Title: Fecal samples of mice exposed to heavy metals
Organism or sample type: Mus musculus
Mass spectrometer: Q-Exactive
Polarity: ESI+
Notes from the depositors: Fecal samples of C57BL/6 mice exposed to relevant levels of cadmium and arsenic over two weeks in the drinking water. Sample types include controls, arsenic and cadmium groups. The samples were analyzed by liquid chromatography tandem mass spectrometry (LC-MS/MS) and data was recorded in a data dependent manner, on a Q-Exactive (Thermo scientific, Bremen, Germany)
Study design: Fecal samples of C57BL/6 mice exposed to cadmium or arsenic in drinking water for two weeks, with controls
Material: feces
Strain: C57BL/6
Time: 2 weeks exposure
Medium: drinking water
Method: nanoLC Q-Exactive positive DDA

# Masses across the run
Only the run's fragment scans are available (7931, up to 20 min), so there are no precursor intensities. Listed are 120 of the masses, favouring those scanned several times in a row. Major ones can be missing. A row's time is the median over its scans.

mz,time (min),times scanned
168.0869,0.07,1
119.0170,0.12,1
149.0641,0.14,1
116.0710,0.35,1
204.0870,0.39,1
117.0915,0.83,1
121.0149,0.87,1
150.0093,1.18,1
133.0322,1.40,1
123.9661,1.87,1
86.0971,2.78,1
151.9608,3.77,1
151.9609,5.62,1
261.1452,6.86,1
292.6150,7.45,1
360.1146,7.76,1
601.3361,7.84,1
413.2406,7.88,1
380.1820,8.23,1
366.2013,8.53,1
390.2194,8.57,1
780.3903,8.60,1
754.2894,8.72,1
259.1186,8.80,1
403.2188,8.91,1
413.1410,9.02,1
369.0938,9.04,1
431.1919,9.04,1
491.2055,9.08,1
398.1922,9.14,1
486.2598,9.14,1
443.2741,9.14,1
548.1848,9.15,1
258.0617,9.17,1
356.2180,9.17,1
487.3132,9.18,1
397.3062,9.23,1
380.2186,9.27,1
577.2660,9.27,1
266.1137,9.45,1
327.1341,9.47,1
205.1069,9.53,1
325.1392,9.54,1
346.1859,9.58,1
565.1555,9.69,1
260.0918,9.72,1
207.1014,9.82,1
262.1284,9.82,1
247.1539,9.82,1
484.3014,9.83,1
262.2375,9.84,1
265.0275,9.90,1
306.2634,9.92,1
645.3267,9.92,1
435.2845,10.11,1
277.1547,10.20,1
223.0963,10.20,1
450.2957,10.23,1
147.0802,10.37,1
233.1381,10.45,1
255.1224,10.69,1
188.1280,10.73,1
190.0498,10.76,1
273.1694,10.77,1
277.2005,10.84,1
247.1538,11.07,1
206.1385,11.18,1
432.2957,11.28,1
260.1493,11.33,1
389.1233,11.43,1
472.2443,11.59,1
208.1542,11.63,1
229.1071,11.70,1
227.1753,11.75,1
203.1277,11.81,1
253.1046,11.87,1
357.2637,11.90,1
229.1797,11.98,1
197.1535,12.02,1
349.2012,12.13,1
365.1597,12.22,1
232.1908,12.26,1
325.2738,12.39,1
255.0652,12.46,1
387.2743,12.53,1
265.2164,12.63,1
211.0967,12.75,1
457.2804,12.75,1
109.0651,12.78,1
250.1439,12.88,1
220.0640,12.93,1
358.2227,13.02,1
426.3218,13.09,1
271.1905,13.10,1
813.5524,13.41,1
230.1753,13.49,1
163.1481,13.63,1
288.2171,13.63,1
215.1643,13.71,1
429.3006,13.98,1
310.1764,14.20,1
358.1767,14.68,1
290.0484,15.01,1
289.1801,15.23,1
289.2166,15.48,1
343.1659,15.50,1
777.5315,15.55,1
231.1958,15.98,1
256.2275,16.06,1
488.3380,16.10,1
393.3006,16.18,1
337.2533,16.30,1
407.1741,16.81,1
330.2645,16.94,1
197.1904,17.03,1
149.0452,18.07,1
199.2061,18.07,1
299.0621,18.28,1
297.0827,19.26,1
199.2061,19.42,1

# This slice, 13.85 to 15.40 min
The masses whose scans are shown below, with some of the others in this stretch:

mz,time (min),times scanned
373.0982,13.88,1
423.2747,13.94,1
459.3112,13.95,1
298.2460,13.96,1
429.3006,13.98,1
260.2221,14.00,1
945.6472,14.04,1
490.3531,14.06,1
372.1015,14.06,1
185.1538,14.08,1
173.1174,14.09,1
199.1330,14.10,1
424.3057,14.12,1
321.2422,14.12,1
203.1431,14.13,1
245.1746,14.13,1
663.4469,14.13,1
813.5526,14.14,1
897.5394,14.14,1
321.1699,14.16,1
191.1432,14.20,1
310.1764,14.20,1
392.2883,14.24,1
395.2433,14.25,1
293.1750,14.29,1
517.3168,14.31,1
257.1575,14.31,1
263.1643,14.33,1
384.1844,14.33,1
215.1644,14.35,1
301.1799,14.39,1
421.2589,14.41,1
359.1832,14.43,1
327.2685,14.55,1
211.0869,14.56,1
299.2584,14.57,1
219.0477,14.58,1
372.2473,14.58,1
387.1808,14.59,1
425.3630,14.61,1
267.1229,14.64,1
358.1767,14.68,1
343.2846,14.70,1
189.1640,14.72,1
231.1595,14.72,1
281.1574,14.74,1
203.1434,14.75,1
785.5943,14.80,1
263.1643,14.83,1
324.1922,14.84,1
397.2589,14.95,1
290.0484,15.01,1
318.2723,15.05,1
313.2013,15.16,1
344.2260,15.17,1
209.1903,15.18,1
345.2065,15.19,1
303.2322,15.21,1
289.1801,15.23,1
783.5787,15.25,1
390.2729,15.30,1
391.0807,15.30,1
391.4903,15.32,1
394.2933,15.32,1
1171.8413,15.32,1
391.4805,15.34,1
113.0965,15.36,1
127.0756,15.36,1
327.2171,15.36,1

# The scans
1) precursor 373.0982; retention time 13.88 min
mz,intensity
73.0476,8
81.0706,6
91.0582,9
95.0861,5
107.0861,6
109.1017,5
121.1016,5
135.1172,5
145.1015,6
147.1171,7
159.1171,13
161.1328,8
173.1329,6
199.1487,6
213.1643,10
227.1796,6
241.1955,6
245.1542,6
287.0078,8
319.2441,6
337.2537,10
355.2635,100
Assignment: Low-mass fragments fit 161.1328 C12H17+, 159.1171 C12H15+, 147.1171 C11H15+, 145.1015 C11H13+, 135.1172 C10H15+, 107.0861 C8H11+, 95.0861 C7H11+, 81.0706 C6H9+. No confident formula. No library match.

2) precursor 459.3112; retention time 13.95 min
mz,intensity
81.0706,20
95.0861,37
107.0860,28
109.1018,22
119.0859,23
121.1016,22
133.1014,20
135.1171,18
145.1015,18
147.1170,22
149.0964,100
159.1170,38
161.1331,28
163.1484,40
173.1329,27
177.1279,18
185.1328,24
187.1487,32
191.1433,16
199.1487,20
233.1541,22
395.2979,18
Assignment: Losses from the precursor: CH2O2 + H2O to 395.2979. Low-mass fragments fit 173.1329 C13H17+, 163.1484 C12H19+, 161.1331 C12H17+, 159.1170 C12H15+, 147.1170 C11H15+, 145.1015 C11H13+, 135.1171 C10H15+, 133.1014 C10H13+, 121.1016 C9H13+, 119.0859 C9H11+, 109.1018 C8H13+, 107.0860 C8H11+, 95.0861 C7H11+, 81.0706 C6H9+. No confident formula. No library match.

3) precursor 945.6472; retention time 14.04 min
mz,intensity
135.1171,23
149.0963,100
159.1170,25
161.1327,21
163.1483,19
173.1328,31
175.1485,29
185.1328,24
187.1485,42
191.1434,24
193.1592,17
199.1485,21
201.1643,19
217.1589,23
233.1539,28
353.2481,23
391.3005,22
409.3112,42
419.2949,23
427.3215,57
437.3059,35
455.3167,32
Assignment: Tentative composition C58H89O10+. This ion alone may not settle the call. Estimated probability 0.88.
Peaks:
- 455.3167 C29H43O4+
- 437.3059 C29H41O3+
- 427.3215 C28H43O3+
- 419.2949 C29H39O2+
- 409.3112 C28H41O2+
- 391.3005 C28H39O+
- 353.2481 C24H33O2+
- 233.1539 C15H21O2+
- 217.1589 C15H21O+
- 201.1643 C15H21+
- 199.1485 C15H19+
- 193.1592 C13H21O+
- 191.1434 C13H19O+
- 187.1485 C14H19+
- 185.1328 C14H17+
- 175.1485 C13H19+
- 173.1328 C13H17+
- 163.1483 C12H19+
- 161.1327 C12H17+
- 159.1170 C12H15+
- 149.0963 C10H13O+
- 135.1171 C10H15+

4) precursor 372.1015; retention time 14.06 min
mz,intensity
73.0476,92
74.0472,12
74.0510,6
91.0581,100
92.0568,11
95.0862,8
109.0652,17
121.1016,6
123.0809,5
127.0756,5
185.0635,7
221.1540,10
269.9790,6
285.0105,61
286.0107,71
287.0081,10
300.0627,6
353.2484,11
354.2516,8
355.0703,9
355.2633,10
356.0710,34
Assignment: Low-mass fragments fit 121.1016 C9H13+, 95.0862 C7H11+. No confident formula. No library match.

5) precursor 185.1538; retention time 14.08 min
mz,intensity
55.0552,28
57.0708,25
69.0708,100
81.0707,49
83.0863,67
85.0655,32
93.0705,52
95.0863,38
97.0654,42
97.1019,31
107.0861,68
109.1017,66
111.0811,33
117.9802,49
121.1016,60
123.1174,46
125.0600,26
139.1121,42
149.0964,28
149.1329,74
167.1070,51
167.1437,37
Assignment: C11H21O2+; most likely C11H20O2 as [M+H]+. No structure assigned. Estimated probability 0.94.
Peaks:
- 167.1437 C11H19O+ loss of H2O
- 149.1329 C11H17+ loss of 2 H2O
- 139.1121 C9H15O+ loss of C2H6O
- 123.1174 C9H15+ loss of C2H6O2
- 121.1016 C9H13+
- 111.0811 C7H11O+ loss of C4H10O
- 109.1017 C8H13+ loss of C3H8O2
- 107.0861 C8H11+
- 97.1019 C7H13+ loss of C4H8O2
- 97.0654 C6H9O+ loss of C5H12O
- 95.0863 C7H11+ loss of C4H10O2
- 93.0705 C7H9+
- 85.0655 C5H9O+
- 83.0863 C6H11+
- 81.0707 C6H9+
- 69.0708 C5H9+
- 57.0708 C4H9+
- 55.0552 C4H7+

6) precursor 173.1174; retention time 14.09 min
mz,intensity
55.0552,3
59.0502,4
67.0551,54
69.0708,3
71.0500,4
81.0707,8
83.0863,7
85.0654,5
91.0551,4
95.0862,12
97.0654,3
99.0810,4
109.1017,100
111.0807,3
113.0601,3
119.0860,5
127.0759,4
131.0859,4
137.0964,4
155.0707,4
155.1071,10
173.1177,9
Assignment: C9H17O3+; most likely C9H16O3 as [M+H]+. No structure assigned. Estimated probability 0.95.
Peaks:
- 173.1177 C9H17O3+ precursor
- 155.1071 C9H15O2+ loss of H2O
- 137.0964 C9H13O+ loss of 2 H2O
- 119.0860 C9H11+ loss of 3 H2O
- 109.1017 C8H13+ loss of CH2O2 + H2O
- 95.0862 C7H11+ loss of C2H6O3
- 85.0654 C5H9O+ loss of C4H8O2
- 83.0863 C6H11+ loss of C3H6O3
- 81.0707 C6H9+ loss of C3H8O3
- 71.0500 C4H7O+
- 67.0551 C5H7+

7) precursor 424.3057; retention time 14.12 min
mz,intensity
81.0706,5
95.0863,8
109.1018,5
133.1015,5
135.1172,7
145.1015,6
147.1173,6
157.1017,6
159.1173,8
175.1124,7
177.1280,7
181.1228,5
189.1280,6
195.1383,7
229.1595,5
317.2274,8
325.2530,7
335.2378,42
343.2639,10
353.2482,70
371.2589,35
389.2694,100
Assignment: Likely CC(CCC(=O)O)C1CCC2C3C(=O)C(O)C4CC(O)CCC4(C)C3CCC12C or a close isomer (C24H38O5, [M+NH4]+). Estimated probability 0.75. Class: Steroids and steroid derivatives.
Possible structures for C24H38O5 [M+NH4]+ (probability):
- CC(CCC(=O)O)C1CCC2C3C(=O)C(O)C4CC(O)CCC4(C)C3CCC12C (0.14)
- something else (0.86)
Peaks:
- 389.2694 C24H37O4+ loss of H2O + NH3
- 371.2589 C24H35O3+ loss of 2 H2O + NH3
- 353.2482 C24H33O2+
- 343.2639 C23H35O2+
- 335.2378 C24H31O+
- 325.2530 C23H33O+
- 229.1595 C16H21O+
- 195.1383 C12H19O2+
- 189.1280 C13H17O+
- 181.1228 C11H17O2+
- 177.1280 C12H17O+
- 175.1124 C12H15O+
- 159.1173 C12H15+
- 157.1017 C12H13+
- 147.1173 C11H15+
- 145.1015 C11H13+
- 135.1172 C10H15+
- 133.1015 C10H13+
- 109.1018 C8H13+
- 95.0863 C7H11+
- 81.0706 C6H9+

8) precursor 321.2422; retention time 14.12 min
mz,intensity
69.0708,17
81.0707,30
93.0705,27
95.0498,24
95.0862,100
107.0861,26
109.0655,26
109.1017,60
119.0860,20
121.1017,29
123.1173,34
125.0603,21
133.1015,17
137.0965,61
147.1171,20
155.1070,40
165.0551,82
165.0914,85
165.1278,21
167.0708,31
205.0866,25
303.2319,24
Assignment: Ion formula C20H33O3+; adduct and structure open. Estimated probability 1.00.
Peaks:
- 303.2319 C20H31O2+ loss of H2O
- 167.0708 C9H11O3+
- 165.1278 C11H17O+
- 165.0914 C10H13O2+
- 165.0551 C9H9O3+
- 155.1070 C9H15O2+
- 147.1171 C11H15+
- 137.0965 C9H13O+
- 133.1015 C10H13+
- 125.0603 C7H9O2+
- 123.1173 C9H15+
- 121.1017 C9H13+
- 119.0860 C9H11+
- 109.1017 C8H13+
- 109.0655 C7H9O+
- 107.0861 C8H11+
- 95.0862 C7H11+
- 95.0498 C6H7O+
- 93.0705 C7H9+
- 81.0707 C6H9+
- 69.0708 C5H9+

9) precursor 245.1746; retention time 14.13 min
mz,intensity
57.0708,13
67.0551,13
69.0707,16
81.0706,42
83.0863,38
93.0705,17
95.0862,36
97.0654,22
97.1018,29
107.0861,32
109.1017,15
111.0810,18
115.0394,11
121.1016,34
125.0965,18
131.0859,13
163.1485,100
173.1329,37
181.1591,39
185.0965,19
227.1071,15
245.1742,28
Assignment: [M+H]+, C13H24O4, O=C(O)CCCCCCCCCCCC(=O)O, Brassylic acid [level 2] Chain, branch and double-bond positions are not determined.
Peaks:
- 245.1742 C13H25O4+ precursor
- 181.1591 C12H21O+ loss of CH2O2 + H2O
- 173.1329 C13H17+
- 163.1485 C12H19+
- 131.0859 C10H11+
- 125.0965 C8H13O+
- 121.1016 C9H13+
- 111.0810 C7H11O+
- 109.1017 C8H13+
- 107.0861 C8H11+
- 97.1018 C7H13+
- 97.0654 C6H9O+
- 95.0862 C7H11+
- 93.0705 C7H9+
- 83.0863 C6H11+
- 81.0706 C6H9+
- 69.0707 C5H9+
- 67.0551 C5H7+
- 57.0708 C4H9+

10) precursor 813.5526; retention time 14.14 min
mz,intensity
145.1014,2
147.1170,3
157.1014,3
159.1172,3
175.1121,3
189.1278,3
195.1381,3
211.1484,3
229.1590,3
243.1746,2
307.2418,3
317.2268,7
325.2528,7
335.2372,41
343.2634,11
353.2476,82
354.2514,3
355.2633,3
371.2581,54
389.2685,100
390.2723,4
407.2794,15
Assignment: Elutes with scan 7, and the two masses fit one molecule, C24H38O5, as [M+NH4]+ there and [2M+H]+ here. That would make the ion C48H77O10+.
Peaks:
- 407.2794 C24H39O5+
- 389.2685 C24H37O4+
- 371.2581 C24H35O3+
- 353.2476 C24H33O2+
- 343.2634 C23H35O2+
- 335.2372 C24H31O+
- 325.2528 C23H33O+
- 317.2268 C24H29+

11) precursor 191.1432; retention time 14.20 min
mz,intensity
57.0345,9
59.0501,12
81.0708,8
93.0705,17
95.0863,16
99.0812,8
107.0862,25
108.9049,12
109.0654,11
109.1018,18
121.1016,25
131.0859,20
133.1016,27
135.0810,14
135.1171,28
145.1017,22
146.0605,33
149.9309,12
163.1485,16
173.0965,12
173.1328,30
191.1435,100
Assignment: Ion formula C13H19O+; adduct and structure open. Estimated probability 1.00.
Peaks:
- 191.1435 C13H19O+ precursor
- 173.1328 C13H17+ loss of H2O
- 163.1485 C12H19+ loss of CO
- 145.1017 C11H13+ loss of C2H6O
- 135.1171 C10H15+ loss of C3H4O
- 135.0810 C9H11O+ loss of C4H8
- 133.1016 C10H13+ loss of C3H6O
- 131.0859 C10H11+ loss of C3H8O
- 121.1016 C9H13+ loss of C4H6O
- 109.1018 C8H13+ loss of C5H6O
- 109.0654 C7H9O+ loss of C6H10
- 107.0862 C8H11+ loss of C5H8O
- 99.0812 C6H11O+ loss of C7H8
- 95.0863 C7H11+ loss of C6H8O
- 93.0705 C7H9+ loss of C6H10O
- 81.0708 C6H9+
- 59.0501 C3H7O+
- 57.0345 C3H5O+

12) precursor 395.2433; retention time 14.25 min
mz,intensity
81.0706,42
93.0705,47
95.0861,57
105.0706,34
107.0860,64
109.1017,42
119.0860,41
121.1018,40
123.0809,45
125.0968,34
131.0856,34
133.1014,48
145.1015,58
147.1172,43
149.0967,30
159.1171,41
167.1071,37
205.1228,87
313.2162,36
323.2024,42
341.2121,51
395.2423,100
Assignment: C22H35O6+; most likely C22H34O6 as [M+H]+. No structure assigned. Estimated probability 0.84.
Peaks:
- 395.2423 C22H35O6+ precursor
- 341.2121 C22H29O3+ loss of 3 H2O
- 323.2024 C22H27O2+
- 313.2162 C21H29O2+
- 205.1228 C13H17O2+
- 167.1071 C10H15O2+
- 159.1171 C12H15+
- 149.0967 C10H13O+
- 147.1172 C11H15+
- 145.1015 C11H13+
- 133.1014 C10H13+
- 131.0856 C10H11+
- 125.0968 C8H13O+
- 123.0809 C8H11O+
- 121.1018 C9H13+
- 119.0860 C9H11+
- 109.1017 C8H13+
- 107.0860 C8H11+
- 105.0706 C8H9+
- 95.0861 C7H11+
- 93.0705 C7H9+
- 81.0706 C6H9+

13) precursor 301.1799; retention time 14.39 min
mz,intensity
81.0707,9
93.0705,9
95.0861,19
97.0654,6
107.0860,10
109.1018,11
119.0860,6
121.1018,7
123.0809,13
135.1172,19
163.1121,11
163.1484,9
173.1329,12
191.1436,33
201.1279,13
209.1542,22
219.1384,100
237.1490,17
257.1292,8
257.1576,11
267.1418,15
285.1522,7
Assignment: Tentative composition C19H25O3+. May be an in-source fragment. Estimated probability 0.73.
Peaks:
- 237.1490 C14H21O3+ loss of C5H4
- 219.1384 C14H19O2+ loss of C5H6O
- 209.1542 C13H21O2+ loss of C6H4O
- 201.1279 C14H17O+
- 191.1436 C13H19O+
- 173.1329 C13H17+
- 163.1484 C12H19+
- 163.1121 C11H15O+
- 135.1172 C10H15+
- 123.0809 C8H11O+
- 121.1018 C9H13+
- 119.0860 C9H11+
- 109.1018 C8H13+
- 107.0860 C8H11+
- 97.0654 C6H9O+
- 95.0861 C7H11+
- 93.0705 C7H9+
- 81.0707 C6H9+

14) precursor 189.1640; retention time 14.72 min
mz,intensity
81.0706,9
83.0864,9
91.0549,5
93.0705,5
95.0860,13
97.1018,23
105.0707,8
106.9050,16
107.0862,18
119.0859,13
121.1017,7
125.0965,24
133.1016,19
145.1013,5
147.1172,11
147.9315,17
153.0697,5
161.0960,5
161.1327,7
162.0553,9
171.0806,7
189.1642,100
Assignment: Ion formula C14H21+; adduct and structure open. A better scan would help confirm this. Estimated probability 0.95.
Peaks:
- 189.1642 C14H21+ precursor
- 161.1327 C12H17+ loss of C2H4
- 147.1172 C11H15+ loss of C3H6
- 145.1013 C11H13+ loss of C3H8
- 133.1016 C10H13+ loss of C4H8
- 121.1017 C9H13+ loss of C5H8
- 119.0859 C9H11+ loss of C5H10
- 107.0862 C8H11+ loss of C6H10
- 105.0707 C8H9+ loss of C6H12
- 97.1018 C7H13+ loss of C7H8
- 95.0860 C7H11+ loss of C7H10
- 93.0705 C7H9+ loss of C7H12
- 91.0549 C7H7+ loss of C7H14
- 83.0864 C6H11+
- 81.0706 C6H9+

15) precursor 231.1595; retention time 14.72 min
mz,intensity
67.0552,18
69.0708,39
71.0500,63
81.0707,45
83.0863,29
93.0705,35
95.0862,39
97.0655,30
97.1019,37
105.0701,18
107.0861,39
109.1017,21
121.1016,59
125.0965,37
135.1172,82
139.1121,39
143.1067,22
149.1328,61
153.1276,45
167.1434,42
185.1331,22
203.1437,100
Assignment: C12H23O4+; most likely C12H22O4 as [M+H]+. No structure assigned. Estimated probability 0.98.
Peaks:
- 167.1434 C11H19O+ loss of CH2O2 + H2O
- 153.1276 C10H17O+ loss of C2H6O3
- 149.1328 C11H17+
- 143.1067 C8H15O2+ loss of C4H8O2
- 139.1121 C9H15O+ loss of C3H8O3
- 135.1172 C10H15+
- 125.0965 C8H13O+
- 121.1016 C9H13+
- 109.1017 C8H13+
- 107.0861 C8H11+
- 105.0701 C8H9+
- 97.1019 C7H13+
- 97.0655 C6H9O+
- 95.0862 C7H11+
- 93.0705 C7H9+
- 83.0863 C6H11+
- 81.0707 C6H9+
- 71.0500 C4H7O+
- 69.0708 C5H9+
- 67.0552 C5H7+

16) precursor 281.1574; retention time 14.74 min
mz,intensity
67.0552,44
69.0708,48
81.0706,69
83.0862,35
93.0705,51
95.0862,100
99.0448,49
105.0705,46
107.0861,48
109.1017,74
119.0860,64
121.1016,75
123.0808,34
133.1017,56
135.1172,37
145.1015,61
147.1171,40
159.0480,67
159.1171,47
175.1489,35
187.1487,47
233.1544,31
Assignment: Losses from the precursor: CH4S to 233.1544. Tentative formulas, best first: C16H25O2S+ 0.85. If C16H25O2S+: peaks explained: 233.1544 C15H21O2+, 187.1487 C14H19+, 175.1489 C13H19+, 159.1171 C12H15+, 159.0480 C7H11O2S+, 147.1171 C11H15+, 145.1015 C11H13+, 135.1172 C10H15+, 133.1017 C10H13+, 123.0808 C8H11O+, 121.1016 C9H13+, 119.0860 C9H11+, 109.1017 C8H13+, 107.0861 C8H11+, 105.0705 C8H9+, 99.0448 C5H7O2+, 95.0862 C7H11+, 93.0705 C7H9+, 83.0862 C6H11+, 81.0706 C6H9+, 69.0708 C5H9+, 67.0552 C5H7+. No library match.

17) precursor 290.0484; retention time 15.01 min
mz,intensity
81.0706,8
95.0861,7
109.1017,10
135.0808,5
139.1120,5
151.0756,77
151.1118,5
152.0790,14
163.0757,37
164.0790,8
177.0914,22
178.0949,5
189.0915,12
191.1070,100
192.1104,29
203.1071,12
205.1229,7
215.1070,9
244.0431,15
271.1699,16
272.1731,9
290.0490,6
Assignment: Losses from the precursor: CH2O2 to 244.0431. Low-mass fragments fit 81.0706 C6H9+. No confident formula. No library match.

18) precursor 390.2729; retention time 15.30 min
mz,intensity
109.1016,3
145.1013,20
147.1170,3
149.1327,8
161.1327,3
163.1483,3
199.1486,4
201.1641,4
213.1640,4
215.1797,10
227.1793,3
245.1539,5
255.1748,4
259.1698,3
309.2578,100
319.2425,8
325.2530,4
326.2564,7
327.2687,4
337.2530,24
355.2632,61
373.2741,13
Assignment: Tentative composition C24H37O4+. What was isolated is the M+1 isotope of that ion. Estimated probability 0.78.

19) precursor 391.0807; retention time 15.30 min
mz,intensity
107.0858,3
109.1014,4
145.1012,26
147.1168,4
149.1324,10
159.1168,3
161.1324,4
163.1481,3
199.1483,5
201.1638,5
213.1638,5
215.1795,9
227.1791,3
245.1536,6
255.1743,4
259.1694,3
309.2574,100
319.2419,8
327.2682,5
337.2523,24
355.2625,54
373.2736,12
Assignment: Tentative composition C20H16NaO7+. This ion alone may not settle the call. Much of the strong signal is not assigned to this ion.

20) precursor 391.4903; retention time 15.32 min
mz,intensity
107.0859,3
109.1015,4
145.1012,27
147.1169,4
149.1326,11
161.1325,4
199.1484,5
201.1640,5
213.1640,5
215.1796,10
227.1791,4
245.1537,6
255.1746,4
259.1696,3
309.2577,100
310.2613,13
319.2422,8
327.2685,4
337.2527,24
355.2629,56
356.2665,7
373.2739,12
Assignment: Low-mass fragments fit 149.1326 C11H17+, 145.1012 C11H13+. No confident formula. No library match.

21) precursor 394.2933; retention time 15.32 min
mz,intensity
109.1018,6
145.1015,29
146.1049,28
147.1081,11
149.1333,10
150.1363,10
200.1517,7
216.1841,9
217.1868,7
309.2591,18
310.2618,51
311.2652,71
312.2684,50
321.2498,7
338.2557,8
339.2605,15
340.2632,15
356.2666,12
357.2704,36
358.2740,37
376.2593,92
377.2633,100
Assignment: Losses from the precursor: 2 H2O to 358.2740, 3 H2O to 340.2632. Low-mass fragments fit 149.1333 C11H17+, 145.1015 C11H13+, 109.1018 C8H13+. No confident formula. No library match.

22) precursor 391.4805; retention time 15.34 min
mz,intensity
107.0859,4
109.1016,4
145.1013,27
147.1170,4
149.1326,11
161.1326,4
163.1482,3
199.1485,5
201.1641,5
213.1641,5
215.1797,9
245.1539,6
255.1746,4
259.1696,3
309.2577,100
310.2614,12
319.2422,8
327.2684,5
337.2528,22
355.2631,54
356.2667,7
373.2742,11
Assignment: Low-mass fragments fit 149.1326 C11H17+, 145.1013 C11H13+. No confident formula. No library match.

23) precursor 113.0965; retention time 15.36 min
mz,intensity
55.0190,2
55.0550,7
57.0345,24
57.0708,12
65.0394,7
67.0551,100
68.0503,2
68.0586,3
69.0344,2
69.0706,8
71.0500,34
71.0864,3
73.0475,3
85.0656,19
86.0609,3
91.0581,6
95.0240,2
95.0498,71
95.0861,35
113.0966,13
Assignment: C7H13O+; most likely C7H12O as [M+H]+. No structure assigned. Estimated probability 0.77.
Possible structures for C7H12O [M+H]+ (probability):
- 4-Heptenal, CCC=CCCC=O (0.08)
- 1-Hepten-3-one, C=CC(=O)CCCC (0.04)
- 3-ethylpenta-1,4-dien-3-ol, C=CC(O)(C=C)CC (0.04)
- 1,6-Heptadien-4-ol, C=CCC(O)CC=C (0.03)
- something else (0.81)
Peaks:
- 113.0966 C7H13O+ precursor
- 95.0861 C7H11+ loss of H2O
- 85.0656 C5H9O+ loss of C2H4
- 71.0500 C4H7O+ loss of C3H6
- 69.0706 C5H9+ loss of C2H4O
- 67.0551 C5H7+ loss of C2H6O
- 65.0394 C5H5+
- 57.0708 C4H9+ loss of C3H4O
- 57.0345 C3H5O+ loss of C4H8
- 55.0550 C4H7+ loss of C3H6O

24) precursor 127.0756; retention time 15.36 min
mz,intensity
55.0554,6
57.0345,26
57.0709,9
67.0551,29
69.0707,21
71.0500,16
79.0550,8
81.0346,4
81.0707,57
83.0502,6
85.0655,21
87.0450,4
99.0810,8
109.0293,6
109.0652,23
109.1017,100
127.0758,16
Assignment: C7H11O2+; most likely C7H10O2 as [M+H]+. No structure assigned. Estimated probability 0.88.
Peaks:
- 127.0758 C7H11O2+ precursor
- 109.0652 C7H9O+ loss of H2O
- 99.0810 C6H11O+ loss of CO
- 85.0655 C5H9O+ loss of C2H2O
- 83.0502 C5H7O+ loss of C2H4O
- 81.0707 C6H9+ loss of CH2O2
- 79.0550 C6H7+ loss of CH4O2
- 71.0500 C4H7O+ loss of C3H4O
- 69.0707 C5H9+ loss of C2H2O2
- 67.0551 C5H7+ loss of C2H4O2
- 57.0709 C4H9+ loss of C3H2O2
- 57.0345 C3H5O+ loss of C4H6O
- 55.0554 C4H7+ loss of C3H4O2

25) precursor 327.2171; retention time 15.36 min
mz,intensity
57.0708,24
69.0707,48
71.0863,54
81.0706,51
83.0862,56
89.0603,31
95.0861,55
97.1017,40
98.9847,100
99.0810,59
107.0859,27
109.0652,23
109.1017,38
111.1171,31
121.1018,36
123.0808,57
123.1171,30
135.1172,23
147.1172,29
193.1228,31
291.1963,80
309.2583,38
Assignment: Tentative composition C18H31O5+. Estimated probability 0.63.
Peaks:
- 291.1963 C18H27O3+ loss of 2 H2O
- 193.1228 C12H17O2+
- 147.1172 C11H15+
- 135.1172 C10H15+
- 123.1171 C9H15+
- 123.0808 C8H11O+
- 121.1018 C9H13+
- 111.1171 C8H15+
- 109.1017 C8H13+
- 109.0652 C7H9O+
- 107.0859 C8H11+
- 99.0810 C6H11O+
- 97.1017 C7H13+
- 95.0861 C7H11+
- 83.0862 C6H11+
- 81.0706 C6H9+
- 71.0863 C5H11+
- 69.0707 C5H9+
- 57.0708 C4H9+

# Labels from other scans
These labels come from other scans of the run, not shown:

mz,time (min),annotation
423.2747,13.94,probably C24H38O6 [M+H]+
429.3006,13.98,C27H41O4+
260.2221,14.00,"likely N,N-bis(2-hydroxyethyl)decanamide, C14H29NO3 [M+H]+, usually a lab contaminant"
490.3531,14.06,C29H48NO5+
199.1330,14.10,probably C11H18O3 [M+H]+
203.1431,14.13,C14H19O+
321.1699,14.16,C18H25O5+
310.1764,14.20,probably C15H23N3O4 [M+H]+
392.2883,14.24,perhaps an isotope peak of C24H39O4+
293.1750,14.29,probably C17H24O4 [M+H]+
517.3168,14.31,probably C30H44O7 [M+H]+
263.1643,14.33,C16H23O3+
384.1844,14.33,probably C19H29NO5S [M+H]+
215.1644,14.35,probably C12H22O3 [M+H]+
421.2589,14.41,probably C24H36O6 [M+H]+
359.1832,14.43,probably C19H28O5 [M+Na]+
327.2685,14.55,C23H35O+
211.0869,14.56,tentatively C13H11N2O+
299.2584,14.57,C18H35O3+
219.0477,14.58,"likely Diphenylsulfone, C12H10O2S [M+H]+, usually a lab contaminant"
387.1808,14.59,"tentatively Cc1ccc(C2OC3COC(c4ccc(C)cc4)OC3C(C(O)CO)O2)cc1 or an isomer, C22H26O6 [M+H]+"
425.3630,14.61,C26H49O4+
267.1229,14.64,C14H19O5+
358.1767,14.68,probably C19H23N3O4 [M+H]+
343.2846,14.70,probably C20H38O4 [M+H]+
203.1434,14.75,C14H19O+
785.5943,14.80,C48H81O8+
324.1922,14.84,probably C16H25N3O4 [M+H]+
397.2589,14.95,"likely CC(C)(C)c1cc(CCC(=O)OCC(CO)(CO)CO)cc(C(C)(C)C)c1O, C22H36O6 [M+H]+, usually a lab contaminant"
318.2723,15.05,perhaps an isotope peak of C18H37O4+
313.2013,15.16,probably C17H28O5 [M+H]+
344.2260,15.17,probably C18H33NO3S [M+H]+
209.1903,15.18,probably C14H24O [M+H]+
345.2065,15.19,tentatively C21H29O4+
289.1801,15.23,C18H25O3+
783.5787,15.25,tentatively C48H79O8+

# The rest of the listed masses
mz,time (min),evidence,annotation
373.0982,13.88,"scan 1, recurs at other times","unknown (perhaps background, or a peak's tail)"
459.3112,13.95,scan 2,unknown
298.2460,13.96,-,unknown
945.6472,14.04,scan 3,tentatively C58H89O10+
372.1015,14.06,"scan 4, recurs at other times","unknown (perhaps background, or a peak's tail)"
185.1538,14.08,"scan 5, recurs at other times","probably C11H20O2 [M+H]+ (perhaps background, or a peak's tail)"
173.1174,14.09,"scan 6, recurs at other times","probably C9H16O3 [M+H]+ (perhaps background, or a peak's tail)"
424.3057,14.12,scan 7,"likely CC(CCC(=O)O)C1CCC2C3C(=O)C(O)C4CC(O)CCC4(C)C3CCC12C or an isomer, C24H38O5 [M+NH4]+"
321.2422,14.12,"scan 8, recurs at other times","C20H33O3+ (perhaps background, or a peak's tail)"
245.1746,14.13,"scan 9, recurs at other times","putatively Brassylic acid or an isomer, C13H24O4 [M+H]+, usually a lab contaminant (perhaps background, or a peak's tail)"
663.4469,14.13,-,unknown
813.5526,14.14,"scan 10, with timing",probably [2M+H]+ of the molecule that gives 424.3057 (C24H38O5)
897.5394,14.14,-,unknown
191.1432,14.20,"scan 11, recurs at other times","C13H19O+ (perhaps background, or a peak's tail)"
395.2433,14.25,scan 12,probably C22H34O6 [M+H]+
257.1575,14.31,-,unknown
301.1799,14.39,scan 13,tentatively C19H25O3+
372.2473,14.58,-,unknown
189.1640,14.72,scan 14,probably C14H21+
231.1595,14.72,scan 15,probably C12H22O4 [M+H]+
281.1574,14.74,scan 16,unknown
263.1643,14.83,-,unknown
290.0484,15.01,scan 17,unknown
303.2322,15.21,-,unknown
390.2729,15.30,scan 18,perhaps an isotope peak of C24H37O4+
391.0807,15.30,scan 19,tentatively C20H16NaO7+ (the spectrum may be mixed)
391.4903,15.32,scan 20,unknown
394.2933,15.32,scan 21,unknown
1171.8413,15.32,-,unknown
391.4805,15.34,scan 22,unknown
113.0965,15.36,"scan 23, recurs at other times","probably C7H12O [M+H]+ (perhaps background, or a peak's tail)"
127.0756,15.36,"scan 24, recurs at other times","probably C7H10O2 [M+H]+ (perhaps background, or a peak's tail)"
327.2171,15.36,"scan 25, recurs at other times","tentatively C18H31O5+ (perhaps background, or a peak's tail)"

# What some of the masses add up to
- At 14.12 min, 2 masses probably come from one molecule, likely CC(CCC(=O)O)C1CCC2C3C(=O)C(O)C4CC(O)CCC4(C)C3CCC12C or an isomer (C24H38O5): 424.3057 [M+NH4]+ and 813.5526 [2M+H]+.